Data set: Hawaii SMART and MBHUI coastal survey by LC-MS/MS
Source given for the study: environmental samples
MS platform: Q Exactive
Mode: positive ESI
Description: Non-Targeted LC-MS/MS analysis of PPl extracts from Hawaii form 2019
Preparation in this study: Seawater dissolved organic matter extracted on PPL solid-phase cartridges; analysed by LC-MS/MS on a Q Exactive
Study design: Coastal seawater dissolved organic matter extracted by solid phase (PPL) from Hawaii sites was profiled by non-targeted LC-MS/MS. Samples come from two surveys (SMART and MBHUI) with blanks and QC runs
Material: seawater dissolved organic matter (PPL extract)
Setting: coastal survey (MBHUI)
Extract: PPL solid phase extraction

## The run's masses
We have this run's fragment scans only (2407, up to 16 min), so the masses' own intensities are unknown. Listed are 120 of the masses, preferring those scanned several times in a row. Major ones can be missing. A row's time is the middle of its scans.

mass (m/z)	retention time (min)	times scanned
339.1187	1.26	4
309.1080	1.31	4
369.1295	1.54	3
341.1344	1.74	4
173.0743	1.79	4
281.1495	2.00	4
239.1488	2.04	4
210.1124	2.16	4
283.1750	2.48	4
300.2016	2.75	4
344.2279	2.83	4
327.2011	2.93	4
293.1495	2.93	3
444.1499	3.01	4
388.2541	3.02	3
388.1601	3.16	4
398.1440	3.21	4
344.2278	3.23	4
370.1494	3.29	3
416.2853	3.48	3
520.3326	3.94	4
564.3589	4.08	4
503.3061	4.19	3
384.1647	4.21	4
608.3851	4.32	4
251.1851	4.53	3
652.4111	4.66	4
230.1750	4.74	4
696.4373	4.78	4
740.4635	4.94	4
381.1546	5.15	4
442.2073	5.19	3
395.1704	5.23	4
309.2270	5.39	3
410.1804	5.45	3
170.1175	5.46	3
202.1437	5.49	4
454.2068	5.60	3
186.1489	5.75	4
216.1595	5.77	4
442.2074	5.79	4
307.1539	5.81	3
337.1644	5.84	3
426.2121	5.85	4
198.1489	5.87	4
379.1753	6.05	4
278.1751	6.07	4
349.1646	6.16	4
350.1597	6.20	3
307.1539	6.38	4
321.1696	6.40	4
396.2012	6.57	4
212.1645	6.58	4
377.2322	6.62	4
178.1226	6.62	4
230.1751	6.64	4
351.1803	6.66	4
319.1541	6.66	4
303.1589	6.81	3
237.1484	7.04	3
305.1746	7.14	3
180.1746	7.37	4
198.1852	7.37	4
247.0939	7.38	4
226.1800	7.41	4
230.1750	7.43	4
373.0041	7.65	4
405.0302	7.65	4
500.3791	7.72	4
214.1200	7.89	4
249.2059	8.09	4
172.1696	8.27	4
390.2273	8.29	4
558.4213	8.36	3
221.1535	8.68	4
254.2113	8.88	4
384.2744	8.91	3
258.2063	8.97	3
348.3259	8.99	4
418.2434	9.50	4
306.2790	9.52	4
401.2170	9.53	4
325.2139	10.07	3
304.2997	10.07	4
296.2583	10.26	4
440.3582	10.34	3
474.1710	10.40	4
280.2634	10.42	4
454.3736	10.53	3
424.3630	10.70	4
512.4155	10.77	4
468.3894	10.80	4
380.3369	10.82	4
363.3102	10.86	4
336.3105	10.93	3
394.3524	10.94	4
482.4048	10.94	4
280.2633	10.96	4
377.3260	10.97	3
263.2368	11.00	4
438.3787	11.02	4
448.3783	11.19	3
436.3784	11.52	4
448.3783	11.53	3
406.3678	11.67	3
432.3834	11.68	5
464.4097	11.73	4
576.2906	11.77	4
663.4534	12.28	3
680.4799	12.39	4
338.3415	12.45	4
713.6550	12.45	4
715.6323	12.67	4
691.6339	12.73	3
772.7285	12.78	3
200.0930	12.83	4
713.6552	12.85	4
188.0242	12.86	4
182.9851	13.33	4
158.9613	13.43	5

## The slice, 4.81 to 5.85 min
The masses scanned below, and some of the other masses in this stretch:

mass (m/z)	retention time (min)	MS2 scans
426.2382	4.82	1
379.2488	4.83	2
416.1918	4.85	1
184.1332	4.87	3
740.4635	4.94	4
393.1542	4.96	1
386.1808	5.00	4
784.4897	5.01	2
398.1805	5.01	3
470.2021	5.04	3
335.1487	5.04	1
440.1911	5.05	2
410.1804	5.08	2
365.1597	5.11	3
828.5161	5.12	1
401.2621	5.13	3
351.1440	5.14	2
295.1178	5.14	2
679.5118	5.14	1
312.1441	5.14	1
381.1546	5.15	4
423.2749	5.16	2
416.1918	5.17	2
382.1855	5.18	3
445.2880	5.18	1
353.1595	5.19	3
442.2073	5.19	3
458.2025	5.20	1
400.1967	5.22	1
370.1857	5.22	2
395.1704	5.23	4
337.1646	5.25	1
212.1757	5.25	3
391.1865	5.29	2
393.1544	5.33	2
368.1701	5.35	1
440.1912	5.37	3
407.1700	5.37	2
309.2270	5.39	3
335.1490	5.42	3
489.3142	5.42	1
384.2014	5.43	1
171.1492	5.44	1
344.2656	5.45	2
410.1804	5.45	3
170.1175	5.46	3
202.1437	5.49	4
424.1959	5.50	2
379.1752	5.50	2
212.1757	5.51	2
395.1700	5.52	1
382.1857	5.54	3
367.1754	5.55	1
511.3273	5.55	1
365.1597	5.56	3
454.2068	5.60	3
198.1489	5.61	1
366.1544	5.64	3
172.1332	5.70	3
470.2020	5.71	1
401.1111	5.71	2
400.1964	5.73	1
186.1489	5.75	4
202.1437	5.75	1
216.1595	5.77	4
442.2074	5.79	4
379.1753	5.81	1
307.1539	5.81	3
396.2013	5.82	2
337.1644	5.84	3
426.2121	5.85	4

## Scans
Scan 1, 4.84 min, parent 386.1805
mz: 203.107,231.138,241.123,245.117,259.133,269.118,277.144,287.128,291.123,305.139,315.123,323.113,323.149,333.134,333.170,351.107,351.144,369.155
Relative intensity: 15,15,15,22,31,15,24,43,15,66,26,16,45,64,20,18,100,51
Likely formula C18H24O8 ([M+NH4]+, ion C18H28NO8+). (p = 0.97).
Peak formulas, by exact mass:
  m/z 203.107 C13H15O2+
  m/z 231.138 C15H19O2+
  m/z 241.123 C16H17O2+
  m/z 259.133 C16H19O3+
  m/z 269.118 C17H17O3+
  m/z 277.144 C16H21O4+
  m/z 287.128 C17H19O4+
  m/z 291.123 C16H19O5+
  m/z 305.139 C17H21O5+
  m/z 315.123 C18H19O5+
  m/z 323.113 C16H19O7+
  m/z 323.149 C17H23O6+ (loss of CH5NO2)
  m/z 333.134 C18H21O6+ (loss of 2 H2O + NH3)
  m/z 351.144 C18H23O7+ (loss of H2O + NH3)
  m/z 369.155 C18H25O8+ (loss of NH3)

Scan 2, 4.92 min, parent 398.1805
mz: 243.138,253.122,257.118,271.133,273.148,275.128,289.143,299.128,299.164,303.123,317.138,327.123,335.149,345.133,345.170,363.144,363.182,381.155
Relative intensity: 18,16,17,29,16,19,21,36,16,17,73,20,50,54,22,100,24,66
Likely formula C19H24O8 ([M+NH4]+, ion C19H28NO8+). (p = 0.99).
Peak formulas, by exact mass:
  m/z 243.138 C16H19O2+
  m/z 253.122 C17H17O2+
  m/z 257.118 C16H17O3+
  m/z 271.133 C17H19O3+
  m/z 299.128 C18H19O4+
  m/z 303.123 C17H19O5+
  m/z 317.138 C18H21O5+
  m/z 327.123 C19H19O5+
  m/z 335.149 C18H23O6+ (loss of CH5NO2)
  m/z 381.155 C19H25O8+ (loss of NH3)

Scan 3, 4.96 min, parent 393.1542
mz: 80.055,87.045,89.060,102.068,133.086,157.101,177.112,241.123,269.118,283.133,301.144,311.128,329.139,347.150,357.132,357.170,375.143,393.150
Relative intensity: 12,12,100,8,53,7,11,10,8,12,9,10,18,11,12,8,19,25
Ion formula C20H25O8+; adduct and structure open. (p = 0.98).
Peak formulas, by exact mass:
  m/z 87.045 C4H7O2+
  m/z 89.060 C4H9O2+
  m/z 133.086 C6H13O3+
  m/z 157.101 C12H13+
  m/z 177.112 C8H17O4+
  m/z 241.123 C16H17O2+
  m/z 269.118 C17H17O3+
  m/z 283.133 C18H19O3+
  m/z 301.144 C18H21O4+ (loss of C2H4O4)
  m/z 311.128 C19H19O4+
  m/z 329.139 C19H21O5+ (loss of CH2O2 + H2O)
  m/z 347.150 C19H23O6+ (loss of CH2O2)

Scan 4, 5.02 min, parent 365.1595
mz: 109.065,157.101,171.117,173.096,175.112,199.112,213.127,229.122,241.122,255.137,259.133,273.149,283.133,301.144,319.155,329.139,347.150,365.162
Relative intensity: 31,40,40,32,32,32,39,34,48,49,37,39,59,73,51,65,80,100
Ion formula C19H25O7+; adduct and structure open. (p = 1.00).
Peak formulas, by exact mass:
  m/z 109.065 C7H9O+
  m/z 157.101 C12H13+
  m/z 171.117 C13H15+
  m/z 173.096 C12H13O+
  m/z 175.112 C12H15O+
  m/z 199.112 C14H15O+
  m/z 213.127 C15H17O+
  m/z 241.122 C16H17O2+
  m/z 259.133 C16H19O3+
  m/z 273.149 C17H21O3+ (loss of C2H4O4)
  m/z 283.133 C18H19O3+
  m/z 301.144 C18H21O4+ (loss of CH2O2 + H2O)
  m/z 319.155 C18H23O5+ (loss of CH2O2)
  m/z 329.139 C19H21O5+ (loss of 2 H2O)
  m/z 347.150 C19H23O6+ (loss of H2O)
  m/z 365.162 precursor

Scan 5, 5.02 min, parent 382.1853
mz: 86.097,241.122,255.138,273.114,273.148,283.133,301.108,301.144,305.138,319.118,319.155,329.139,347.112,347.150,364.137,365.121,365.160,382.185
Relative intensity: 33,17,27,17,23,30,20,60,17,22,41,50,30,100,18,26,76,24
Ion formula C19H28NO7+; adduct and structure open. (p = 1.00).
Peak formulas, by exact mass:
  m/z 241.122 C16H17O2+
  m/z 255.138 C17H19O2+
  m/z 273.114 C16H17O4+
  m/z 283.133 C18H19O3+
  m/z 301.108 C17H17O5+
  m/z 301.144 C18H21O4+
  m/z 305.138 C17H21O5+ (loss of C2H7NO2)
  m/z 319.118 C17H19O6+
  m/z 319.155 C18H23O5+ (loss of CH5NO2)
  m/z 329.139 C19H21O5+ (loss of 2 H2O + NH3)
  m/z 347.150 C19H23O6+ (loss of H2O + NH3)
  m/z 365.160 C19H25O7+ (loss of NH3)
  m/z 382.185 precursor

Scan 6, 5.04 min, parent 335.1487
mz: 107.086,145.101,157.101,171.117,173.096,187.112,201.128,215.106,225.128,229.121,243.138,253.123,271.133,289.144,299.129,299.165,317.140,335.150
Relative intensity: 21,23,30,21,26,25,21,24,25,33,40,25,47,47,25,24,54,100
Ion formula C18H23O6+; adduct and structure open. (p = 1.00).
Peak formulas, by exact mass:
  m/z 107.086 C8H11+
  m/z 145.101 C11H13+
  m/z 157.101 C12H13+
  m/z 171.117 C13H15+
  m/z 173.096 C12H13O+
  m/z 187.112 C13H15O+
  m/z 201.128 C14H17O+
  m/z 215.106 C14H15O2+
  m/z 225.128 C16H17O+
  m/z 243.138 C16H19O2+ (loss of C2H4O4)
  m/z 253.123 C17H17O2+
  m/z 271.133 C17H19O3+ (loss of CH2O2 + H2O)
  m/z 289.144 C17H21O4+ (loss of CH2O2)
  m/z 299.129 C18H19O4+ (loss of 2 H2O)
  m/z 317.140 C18H21O5+ (loss of H2O)
  m/z 335.150 precursor

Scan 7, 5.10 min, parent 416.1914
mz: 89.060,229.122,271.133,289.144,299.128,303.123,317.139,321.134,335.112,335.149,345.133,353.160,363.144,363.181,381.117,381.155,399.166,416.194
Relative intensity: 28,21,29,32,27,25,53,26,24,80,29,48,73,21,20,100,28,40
Likely formula C19H26O9 ([M+NH4]+, ion C19H30NO9+). (p = 0.89).
Peak formulas, by exact mass:
  m/z 89.060 C4H9O2+
  m/z 271.133 C17H19O3+
  m/z 289.144 C17H21O4+
  m/z 299.128 C18H19O4+
  m/z 303.123 C17H19O5+
  m/z 317.139 C18H21O5+
  m/z 321.134 C17H21O6+
  m/z 335.149 C18H23O6+
  m/z 353.160 C18H25O7+ (loss of CH5NO2)
  m/z 363.144 C19H23O7+ (loss of 2 H2O + NH3)
  m/z 381.155 C19H25O8+ (loss of H2O + NH3)
  m/z 399.166 C19H27O9+ (loss of NH3)
  m/z 416.194 precursor

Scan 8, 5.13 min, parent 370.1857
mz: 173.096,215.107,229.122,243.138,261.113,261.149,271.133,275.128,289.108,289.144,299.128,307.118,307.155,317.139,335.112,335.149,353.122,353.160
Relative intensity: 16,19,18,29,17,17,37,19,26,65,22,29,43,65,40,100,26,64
Likely formula C18H24O7 ([M+NH4]+, ion C18H28NO7+). (p = 0.98).
Peak formulas, by exact mass:
  m/z 173.096 C12H13O+
  m/z 229.122 C15H17O2+
  m/z 243.138 C16H19O2+
  m/z 261.113 C15H17O4+
  m/z 261.149 C16H21O3+
  m/z 271.133 C17H19O3+
  m/z 275.128 C16H19O4+
  m/z 289.108 C16H17O5+
  m/z 289.144 C17H21O4+
  m/z 299.128 C18H19O4+
  m/z 307.118 C16H19O6+
  m/z 307.155 C17H23O5+ (loss of CH5NO2)
  m/z 317.139 C18H21O5+ (loss of 2 H2O + NH3)
  m/z 335.149 C18H23O6+ (loss of H2O + NH3)
  m/z 353.160 C18H25O7+ (loss of NH3)

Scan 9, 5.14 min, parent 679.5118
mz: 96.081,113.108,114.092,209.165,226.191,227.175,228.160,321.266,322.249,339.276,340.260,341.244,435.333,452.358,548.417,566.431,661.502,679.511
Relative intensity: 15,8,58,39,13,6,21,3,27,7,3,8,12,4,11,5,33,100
Tentative composition C36H67N6O6+. A better scan would help confirm this. (p = 0.88).
Peak formulas, by exact mass:
  m/z 96.081 C6H10N+
  m/z 113.108 C6H13N2+
  m/z 114.092 C6H12NO+
  m/z 209.165 C12H21N2O+
  m/z 226.191 C12H24N3O+
  m/z 227.175 C12H23N2O2+
  m/z 228.160 C12H22NO3+
  m/z 321.266 C18H33N4O+
  m/z 322.249 C16H30N6O+•
  m/z 339.276 C18H35N4O2+
  m/z 340.260 C18H34N3O3+
  m/z 341.244 C18H33N2O4+
  m/z 548.417 C30H54N5O4+
  m/z 661.502 C36H65N6O5+ (loss of H2O)
  m/z 679.511 precursor

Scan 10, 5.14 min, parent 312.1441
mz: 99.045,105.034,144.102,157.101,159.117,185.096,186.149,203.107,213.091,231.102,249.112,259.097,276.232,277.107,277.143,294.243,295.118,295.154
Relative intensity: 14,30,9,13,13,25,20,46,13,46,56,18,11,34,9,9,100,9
Likely formula C15H18O6 ([M+NH4]+, ion C15H22NO6+). (p = 0.98).
Peak formulas, by exact mass:
  m/z 99.045 C5H7O2+
  m/z 105.034 C7H5O+
  m/z 157.101 C12H13+
  m/z 159.117 C12H15+
  m/z 185.096 C13H13O+
  m/z 203.107 C13H15O2+
  m/z 213.091 C14H13O2+
  m/z 231.102 C14H15O3+
  m/z 249.112 C14H17O4+ (loss of CH5NO2)
  m/z 259.097 C15H15O4+ (loss of 2 H2O + NH3)
  m/z 277.107 C15H17O5+ (loss of H2O + NH3)
  m/z 295.118 C15H19O6+ (loss of NH3)

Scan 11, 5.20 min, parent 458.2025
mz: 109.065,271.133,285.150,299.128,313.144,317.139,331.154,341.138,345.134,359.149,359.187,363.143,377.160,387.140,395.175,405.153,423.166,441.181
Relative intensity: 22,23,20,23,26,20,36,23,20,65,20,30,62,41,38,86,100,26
Likely formula C21H28O10 ([M+NH4]+, ion C21H32NO10+). (p = 0.95).
Peak formulas, by exact mass:
  m/z 109.065 C7H9O+
  m/z 285.150 C18H21O3+
  m/z 299.128 C18H19O4+
  m/z 313.144 C19H21O4+
  m/z 317.139 C18H21O5+
  m/z 331.154 C19H23O5+
  m/z 345.134 C19H21O6+
  m/z 377.160 C20H25O7+
  m/z 423.166 C21H27O9+ (loss of H2O + NH3)

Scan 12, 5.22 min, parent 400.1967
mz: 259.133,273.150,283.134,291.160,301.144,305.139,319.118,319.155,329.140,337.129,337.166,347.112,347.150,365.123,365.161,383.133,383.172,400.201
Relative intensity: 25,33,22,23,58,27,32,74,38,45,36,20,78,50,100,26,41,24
Likely formula C19H26O8 ([M+NH4]+, ion C19H30NO8+). (p = 0.98).
Peak formulas, by exact mass:
  m/z 259.133 C16H19O3+
  m/z 273.150 C17H21O3+
  m/z 283.134 C18H19O3+
  m/z 291.160 C17H23O4+
  m/z 301.144 C18H21O4+
  m/z 305.139 C17H21O5+
  m/z 319.118 C17H19O6+
  m/z 319.155 C18H23O5+
  m/z 329.140 C19H21O5+
  m/z 337.129 C17H21O7+
  m/z 337.166 C18H25O6+ (loss of CH5NO2)
  m/z 347.150 C19H23O6+ (loss of 2 H2O + NH3)
  m/z 365.161 C19H25O7+ (loss of H2O + NH3)
  m/z 383.172 C19H27O8+ (loss of NH3)
  m/z 400.201 precursor

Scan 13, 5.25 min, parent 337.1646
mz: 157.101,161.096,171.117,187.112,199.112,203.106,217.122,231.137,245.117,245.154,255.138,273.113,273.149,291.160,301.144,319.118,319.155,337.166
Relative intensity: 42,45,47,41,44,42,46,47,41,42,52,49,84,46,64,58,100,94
Likely formula C18H24O6 ([M+H]+, ion C18H25O6+). (p = 0.95).
Peak formulas, by exact mass:
  m/z 157.101 C12H13+
  m/z 161.096 C11H13O+
  m/z 171.117 C13H15+
  m/z 187.112 C13H15O+
  m/z 199.112 C14H15O+
  m/z 217.122 C14H17O2+
  m/z 245.117 C15H17O3+ (loss of C3H8O3)
  m/z 245.154 C16H21O2+ (loss of C2H4O4)
  m/z 255.138 C17H19O2+
  m/z 273.113 C16H17O4+
  m/z 273.149 C17H21O3+ (loss of CH2O2 + H2O)
  m/z 291.160 C17H23O4+ (loss of CH2O2)
  m/z 301.144 C18H21O4+ (loss of 2 H2O)
  m/z 319.155 C18H23O5+ (loss of H2O)
  m/z 337.166 precursor

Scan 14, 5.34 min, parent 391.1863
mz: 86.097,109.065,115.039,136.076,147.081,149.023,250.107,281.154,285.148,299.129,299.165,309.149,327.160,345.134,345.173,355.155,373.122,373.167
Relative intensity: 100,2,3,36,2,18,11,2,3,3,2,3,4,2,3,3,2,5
Ranked ion formulas (unconfirmed): C20H27N2O6+ 0.51. If right, neutral C20H26N2O6, [M+H]+. Assuming C20H27N2O6+: assigned product ions: 250.107 C13H16NO4+, 149.023 C8H5O3+, 136.076 C8H10NO+, 86.097 C5H12N+.

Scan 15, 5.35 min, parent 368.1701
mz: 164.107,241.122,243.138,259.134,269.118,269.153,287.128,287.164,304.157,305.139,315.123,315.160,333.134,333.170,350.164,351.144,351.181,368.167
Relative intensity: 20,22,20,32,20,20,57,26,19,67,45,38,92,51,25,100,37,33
Ion formula C18H26NO7+; adduct and structure open. (p = 1.00).
Peak formulas, by exact mass:
  m/z 164.107 C10H14NO+
  m/z 241.122 C16H17O2+
  m/z 243.138 C16H19O2+
  m/z 259.134 C16H19O3+
  m/z 269.118 C17H17O3+
  m/z 287.128 C17H19O4+
  m/z 305.139 C17H21O5+ (loss of CH5NO2)
  m/z 315.123 C18H19O5+ (loss of 2 H2O + NH3)
  m/z 333.134 C18H21O6+ (loss of H2O + NH3)
  m/z 351.144 C18H23O7+ (loss of NH3)
  m/z 368.167 precursor

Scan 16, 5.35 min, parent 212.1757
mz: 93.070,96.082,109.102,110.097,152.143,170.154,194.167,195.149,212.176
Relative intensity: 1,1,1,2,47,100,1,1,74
Likely formula C11H21N3O ([M+H]+, ion C11H22N3O+). (p = 0.82).
Peak formulas, by exact mass:
  m/z 152.143 C10H18N+ (loss of CH4N2O)
  m/z 170.154 C10H20NO+ (loss of CH2N2)
  m/z 212.176 precursor

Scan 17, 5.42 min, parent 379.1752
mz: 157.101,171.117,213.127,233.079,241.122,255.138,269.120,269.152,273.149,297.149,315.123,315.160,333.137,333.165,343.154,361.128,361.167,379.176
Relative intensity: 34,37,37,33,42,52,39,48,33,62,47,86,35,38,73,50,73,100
Likely formula C20H26O7 ([M+H]+, ion C20H27O7+). (p = 0.91).
Peak formulas, by exact mass:
  m/z 157.101 C12H13+
  m/z 171.117 C13H15+
  m/z 213.127 C15H17O+
  m/z 241.122 C16H17O2+
  m/z 255.138 C17H19O2+
  m/z 273.149 C17H21O3+
  m/z 297.149 C19H21O3+
  m/z 315.123 C18H19O5+
  m/z 315.160 C19H23O4+ (loss of CH2O2 + H2O)
  m/z 343.154 C20H23O5+ (loss of 2 H2O)
  m/z 379.176 precursor

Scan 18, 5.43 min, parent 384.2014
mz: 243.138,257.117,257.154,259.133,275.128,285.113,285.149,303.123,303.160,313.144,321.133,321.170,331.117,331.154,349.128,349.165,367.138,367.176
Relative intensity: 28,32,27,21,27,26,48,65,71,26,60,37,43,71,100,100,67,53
Likely formula C19H26O7 ([M+NH4]+, ion C19H30NO7+). (p = 0.98).
Peak formulas, by exact mass:
  m/z 243.138 C16H19O2+
  m/z 257.117 C16H17O3+
  m/z 257.154 C17H21O2+
  m/z 275.128 C16H19O4+
  m/z 285.113 C17H17O4+
  m/z 285.149 C18H21O3+
  m/z 303.123 C17H19O5+
  m/z 303.160 C18H23O4+
  m/z 313.144 C19H21O4+
  m/z 321.133 C17H21O6+
  m/z 321.170 C18H25O5+ (loss of CH5NO2)
  m/z 331.154 C19H23O5+ (loss of 2 H2O + NH3)
  m/z 349.165 C19H25O6+ (loss of H2O + NH3)
  m/z 367.176 C19H27O7+ (loss of NH3)

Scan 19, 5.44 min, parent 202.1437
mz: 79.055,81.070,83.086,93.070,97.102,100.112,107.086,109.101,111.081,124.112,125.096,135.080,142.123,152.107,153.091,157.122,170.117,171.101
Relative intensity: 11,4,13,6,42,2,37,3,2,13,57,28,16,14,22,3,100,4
Likely formula C10H19NO3 ([M+H]+, ion C10H20NO3+). (p = 0.99). Class: Fatty Acyls.
Structure candidates for C10H19NO3 [M+H]+, most likely first:
  methyl 9-amino-9-oxononanoate, COC(=O)CCCCCCCC(N)=O: 0.42
  10-amino-10-oxodecanoic acid, NC(=O)CCCCCCCCC(=O)O: 0.03
  8-amino-3,6-dimethyl-8-oxooctanoic acid, CC(CCC(C)CC(=O)O)CC(N)=O: 0.03
  other: 0.52
Peak formulas, by exact mass:
  m/z 79.055 C6H7+
  m/z 83.086 C6H11+
  m/z 93.070 C7H9+
  m/z 97.102 C7H13+
  m/z 107.086 C8H11+
  m/z 124.112 C8H14N+ (loss of C2H6O3)
  m/z 125.096 C8H13O+ (loss of C2H7NO2)
  m/z 135.080 C9H11O+
  m/z 142.123 C8H16NO+ (loss of C2H4O2)
  m/z 152.107 C9H14NO+
  m/z 153.091 C9H13O2+
  m/z 170.117 C9H16NO2+ (loss of CH4O)

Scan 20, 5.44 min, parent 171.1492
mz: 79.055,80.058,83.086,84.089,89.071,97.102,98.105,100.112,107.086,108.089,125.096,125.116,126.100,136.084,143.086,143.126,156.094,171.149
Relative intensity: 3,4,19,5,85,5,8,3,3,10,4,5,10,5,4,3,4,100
Likely formula C9H18N2O ([M+H]+, ion C9H19N2O+). (p = 0.94).
Peak formulas, by exact mass:
  m/z 83.086 C6H11+ (loss of C3H8N2O)
  m/z 89.071 C3H9N2O+ (loss of C6H10)
  m/z 97.102 C7H13+ (loss of C2H6N2O)
  m/z 125.096 C8H13O+ (loss of CH6N2)
  m/z 171.149 precursor

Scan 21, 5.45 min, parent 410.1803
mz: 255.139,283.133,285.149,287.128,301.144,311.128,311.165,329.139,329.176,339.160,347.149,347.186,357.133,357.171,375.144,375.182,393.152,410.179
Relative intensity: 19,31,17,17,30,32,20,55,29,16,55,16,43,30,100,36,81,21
Likely formula C20H24O8 ([M+NH4]+, ion C20H28NO8+). (p = 0.94).
Peak formulas, by exact mass:
  m/z 255.139 C17H19O2+
  m/z 283.133 C18H19O3+
  m/z 285.149 C18H21O3+
  m/z 287.128 C17H19O4+
  m/z 301.144 C18H21O4+
  m/z 311.128 C19H19O4+
  m/z 329.139 C19H21O5+
  m/z 347.149 C19H23O6+ (loss of CH5NO2)
  m/z 375.144 C20H23O7+ (loss of H2O + NH3)
  m/z 410.179 precursor

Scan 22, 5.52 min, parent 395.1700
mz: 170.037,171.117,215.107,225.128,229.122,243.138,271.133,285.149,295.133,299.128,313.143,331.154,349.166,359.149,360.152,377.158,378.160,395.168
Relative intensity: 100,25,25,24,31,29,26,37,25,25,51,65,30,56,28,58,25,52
Losses from the precursor: CH2O2 to 349.166, CH2O2 + H2O to 331.154, C6H12O6 to 215.107.

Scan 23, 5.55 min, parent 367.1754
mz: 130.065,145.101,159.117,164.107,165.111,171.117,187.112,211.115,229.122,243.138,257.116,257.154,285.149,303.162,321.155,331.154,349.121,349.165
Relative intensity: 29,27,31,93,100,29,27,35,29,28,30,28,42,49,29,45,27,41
Tentative composition C19H27O7+. (p = 0.58).
Peak formulas, by exact mass:
  m/z 145.101 C11H13+
  m/z 159.117 C12H15+
  m/z 171.117 C13H15+
  m/z 187.112 C13H15O+
  m/z 229.122 C15H17O2+
  m/z 243.138 C16H19O2+
  m/z 257.154 C17H21O2+
  m/z 285.149 C18H21O3+
  m/z 331.154 C19H23O5+ (loss of 2 H2O)
  m/z 349.165 C19H25O6+ (loss of H2O)

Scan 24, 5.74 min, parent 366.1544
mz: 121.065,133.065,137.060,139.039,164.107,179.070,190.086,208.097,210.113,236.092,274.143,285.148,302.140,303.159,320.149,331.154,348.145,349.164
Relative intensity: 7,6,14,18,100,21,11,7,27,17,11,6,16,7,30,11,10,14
Likely formula C18H23NO7 ([M+H]+, ion C18H24NO7+). (p = 0.97). Class: Carboxylic acids and derivatives.
Peak formulas, by exact mass:
  m/z 121.065 C8H9O+
  m/z 133.065 C9H9O+
  m/z 137.060 C8H9O2+
  m/z 139.039 C7H7O3+
  m/z 164.107 C10H14NO+
  m/z 179.070 C10H11O3+
  m/z 190.086 C11H12NO2+
  m/z 208.097 C11H14NO3+
  m/z 210.113 C11H16NO3+
  m/z 236.092 C12H14NO4+
  m/z 302.140 C17H20NO4+ (loss of CH2O2 + H2O)
  m/z 320.149 C17H22NO5+ (loss of CH2O2)
  m/z 348.145 C18H22NO6+ (loss of H2O)

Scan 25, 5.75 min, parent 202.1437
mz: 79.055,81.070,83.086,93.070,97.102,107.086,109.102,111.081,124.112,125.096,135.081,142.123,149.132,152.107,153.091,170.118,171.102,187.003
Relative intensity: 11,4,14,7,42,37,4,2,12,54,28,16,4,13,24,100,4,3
Likely formula C10H19NO3 ([M+H]+, ion C10H20NO3+). (p = 0.99). Class: Fatty Acyls.
Structure candidates for C10H19NO3 [M+H]+, most likely first:
  methyl 9-amino-9-oxononanoate, COC(=O)CCCCCCCC(N)=O: 0.42
  10-amino-10-oxodecanoic acid, NC(=O)CCCCCCCCC(=O)O: 0.03
  8-amino-3,6-dimethyl-8-oxooctanoic acid, CC(CCC(C)CC(=O)O)CC(N)=O: 0.03
  other: 0.52
Peak formulas, by exact mass:
  m/z 79.055 C6H7+
  m/z 81.070 C6H9+
  m/z 83.086 C6H11+
  m/z 93.070 C7H9+
  m/z 97.102 C7H13+
  m/z 107.086 C8H11+
  m/z 124.112 C8H14N+ (loss of C2H6O3)
  m/z 125.096 C8H13O+ (loss of C2H7NO2)
  m/z 135.081 C9H11O+
  m/z 142.123 C8H16NO+ (loss of C2H4O2)
  m/z 152.107 C9H14NO+
  m/z 153.091 C9H13O2+
  m/z 170.118 C9H16NO2+ (loss of CH4O)

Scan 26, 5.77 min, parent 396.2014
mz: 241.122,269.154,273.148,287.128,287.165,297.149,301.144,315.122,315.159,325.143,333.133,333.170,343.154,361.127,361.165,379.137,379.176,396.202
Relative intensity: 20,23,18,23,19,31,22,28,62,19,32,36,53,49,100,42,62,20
Likely formula C20H26O7 ([M+NH4]+, ion C20H30NO7+). (p = 0.97).
Peak formulas, by exact mass:
  m/z 269.154 C18H21O2+
  m/z 273.148 C17H21O3+
  m/z 287.128 C17H19O4+
  m/z 287.165 C18H23O3+
  m/z 297.149 C19H21O3+
  m/z 301.144 C18H21O4+
  m/z 315.159 C19H23O4+
  m/z 333.170 C19H25O5+ (loss of CH5NO2)
  m/z 343.154 C20H23O5+ (loss of 2 H2O + NH3)
  m/z 361.165 C20H25O6+ (loss of H2O + NH3)
  m/z 379.176 C20H27O7+ (loss of NH3)
  m/z 396.202 precursor

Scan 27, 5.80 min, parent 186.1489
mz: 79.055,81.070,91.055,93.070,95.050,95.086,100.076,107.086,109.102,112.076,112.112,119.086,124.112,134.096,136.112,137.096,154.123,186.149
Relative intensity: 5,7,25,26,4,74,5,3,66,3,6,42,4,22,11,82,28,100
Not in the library, but it fragments like gabapentin (NCC1(CC(=O)O)CCCCC1) offset by +14.0157 = +CH2. Ion C10H20NO2+, neutral C10H19NO2. Treat the relationship as a lead only.
Peak formulas, by exact mass:
  m/z 79.055 C6H7+
  m/z 81.070 C6H9+
  m/z 91.055 C7H7+
  m/z 93.070 C7H9+
  m/z 95.086 C7H11+ (loss of C3H9NO2)
  m/z 107.086 C8H11+
  m/z 109.102 C8H13+ (loss of C2H7NO2)
  m/z 112.112 C7H14N+ (loss of C3H6O2)
  m/z 119.086 C9H11+
  m/z 124.112 C8H14N+ (loss of C2H6O2)
  m/z 136.112 C9H14N+
  m/z 137.096 C9H13O+
  m/z 154.123 C9H16NO+ (loss of CH4O)
  m/z 186.149 precursor

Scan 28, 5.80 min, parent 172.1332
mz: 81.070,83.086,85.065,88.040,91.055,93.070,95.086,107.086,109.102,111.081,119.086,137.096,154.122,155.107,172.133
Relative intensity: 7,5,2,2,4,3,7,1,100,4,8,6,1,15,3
Ion formula C9H18NO2+; adduct and structure open. (p = 1.00).
Peak formulas, by exact mass:
  m/z 81.070 C6H9+ (loss of C3H9NO2)
  m/z 83.086 C6H11+ (loss of C3H7NO2)
  m/z 95.086 C7H11+ (loss of C2H7NO2)
  m/z 109.102 C8H13+ (loss of CH5NO2)
  m/z 111.081 C7H11O+ (loss of C2H7NO)
  m/z 119.086 C9H11+ (loss of 2 H2O + NH3)
  m/z 137.096 C9H13O+ (loss of H2O + NH3)
  m/z 155.107 C9H15O2+ (loss of NH3)
  m/z 172.133 precursor

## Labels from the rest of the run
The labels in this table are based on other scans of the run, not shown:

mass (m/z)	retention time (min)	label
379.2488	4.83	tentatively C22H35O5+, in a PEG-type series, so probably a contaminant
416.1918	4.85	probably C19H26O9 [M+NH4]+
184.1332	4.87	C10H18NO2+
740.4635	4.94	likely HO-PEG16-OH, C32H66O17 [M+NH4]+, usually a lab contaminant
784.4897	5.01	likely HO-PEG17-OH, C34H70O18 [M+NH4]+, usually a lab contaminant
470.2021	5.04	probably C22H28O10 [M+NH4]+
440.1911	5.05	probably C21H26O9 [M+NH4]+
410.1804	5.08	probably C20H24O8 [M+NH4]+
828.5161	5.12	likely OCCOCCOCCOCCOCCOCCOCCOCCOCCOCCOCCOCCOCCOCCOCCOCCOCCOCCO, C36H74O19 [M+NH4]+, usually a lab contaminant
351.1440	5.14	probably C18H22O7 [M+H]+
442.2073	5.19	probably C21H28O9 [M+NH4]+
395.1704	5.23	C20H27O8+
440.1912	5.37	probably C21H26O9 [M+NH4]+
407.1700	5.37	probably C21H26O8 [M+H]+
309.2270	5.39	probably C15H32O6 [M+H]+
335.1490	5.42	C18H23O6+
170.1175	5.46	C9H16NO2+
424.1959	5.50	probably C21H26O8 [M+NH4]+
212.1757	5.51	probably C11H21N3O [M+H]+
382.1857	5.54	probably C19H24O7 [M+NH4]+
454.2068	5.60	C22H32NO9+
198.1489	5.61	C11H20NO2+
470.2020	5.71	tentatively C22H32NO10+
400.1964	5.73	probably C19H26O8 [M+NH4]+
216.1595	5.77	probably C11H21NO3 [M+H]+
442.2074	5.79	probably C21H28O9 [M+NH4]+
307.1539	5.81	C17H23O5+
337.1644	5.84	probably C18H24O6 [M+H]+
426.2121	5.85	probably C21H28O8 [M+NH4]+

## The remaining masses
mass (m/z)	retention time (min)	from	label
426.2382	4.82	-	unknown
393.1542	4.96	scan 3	C20H25O8+
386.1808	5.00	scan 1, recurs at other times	probably C18H24O8 [M+NH4]+ (perhaps background, or a peak's tail)
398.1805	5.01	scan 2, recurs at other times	probably C19H24O8 [M+NH4]+ (perhaps background, or a peak's tail)
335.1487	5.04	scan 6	C18H23O6+
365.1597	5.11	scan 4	C19H25O7+
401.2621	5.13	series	probably an ethoxylated polymer, one of a series 44.026 Da apart in neutral mass
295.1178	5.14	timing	probably [M+H]+ of the molecule that gives 312.1441 (C15H18O6)
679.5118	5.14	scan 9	tentatively C36H67N6O6+
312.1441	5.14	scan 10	probably C15H18O6 [M+NH4]+
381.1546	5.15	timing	probably [M+H-H2O]+ of the molecule that gives 416.1918 (C19H26O9)
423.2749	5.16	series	probably an ethoxylated polymer, one of a series 44.026 Da apart in neutral mass
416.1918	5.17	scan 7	probably C19H26O9 [M+NH4]+
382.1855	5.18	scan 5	C19H28NO7+
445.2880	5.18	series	probably an ethoxylated polymer, one of a series 44.026 Da apart in neutral mass
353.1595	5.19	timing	probably [M+H]+ of the molecule that gives 370.1857 (C18H24O7)
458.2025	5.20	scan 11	probably C21H28O10 [M+NH4]+
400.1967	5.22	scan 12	probably C19H26O8 [M+NH4]+
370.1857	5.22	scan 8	probably C18H24O7 [M+NH4]+
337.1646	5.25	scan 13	probably C18H24O6 [M+H]+
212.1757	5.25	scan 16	probably C11H21N3O [M+H]+
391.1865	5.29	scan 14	unknown
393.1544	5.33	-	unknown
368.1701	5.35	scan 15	C18H26NO7+
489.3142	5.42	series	probably an ethoxylated polymer, one of a series 44.026 Da apart in neutral mass
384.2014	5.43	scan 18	probably C19H26O7 [M+NH4]+
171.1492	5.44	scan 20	probably C9H18N2O [M+H]+
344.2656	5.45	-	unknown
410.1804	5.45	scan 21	probably C20H24O8 [M+NH4]+
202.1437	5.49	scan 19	probably C10H19NO3 [M+H]+
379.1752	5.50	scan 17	probably C20H26O7 [M+H]+
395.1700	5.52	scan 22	unknown
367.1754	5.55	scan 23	tentatively C19H27O7+
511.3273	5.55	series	probably an ethoxylated polymer, one of a series 44.026 Da apart in neutral mass
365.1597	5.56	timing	probably [M+H]+ of the molecule that gives 382.1857 (C19H24O7)
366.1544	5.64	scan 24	probably C18H23NO7 [M+H]+
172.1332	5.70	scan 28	C9H18NO2+
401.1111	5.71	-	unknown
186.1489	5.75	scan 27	C10H20NO2+
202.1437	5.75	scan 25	probably C10H19NO3 [M+H]+
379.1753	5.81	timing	probably [M+H]+ of the molecule that gives 396.2013 (C20H26O7)
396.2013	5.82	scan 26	probably C20H26O7 [M+NH4]+

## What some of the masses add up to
- At 5.14 min, 2 masses probably come from one molecule, C15H18O6: 312.1441 [M+NH4]+ and 295.1178 [M+H]+.
- At 5.17 min, 2 masses probably come from one molecule, C19H26O9: 416.1918 [M+NH4]+ and 381.1546 [M+H-H2O]+.
- At 5.22 min, 2 masses probably come from one molecule, C18H24O7: 370.1857 [M+NH4]+ and 353.1595 [M+H]+.
- At 5.54 min, 2 masses probably come from one molecule, C19H24O7: 382.1857 [M+NH4]+ and 365.1597 [M+H]+.
- At 5.82 min, 2 masses probably come from one molecule, C20H26O7: 396.2013 [M+NH4]+ and 379.1753 [M+H]+.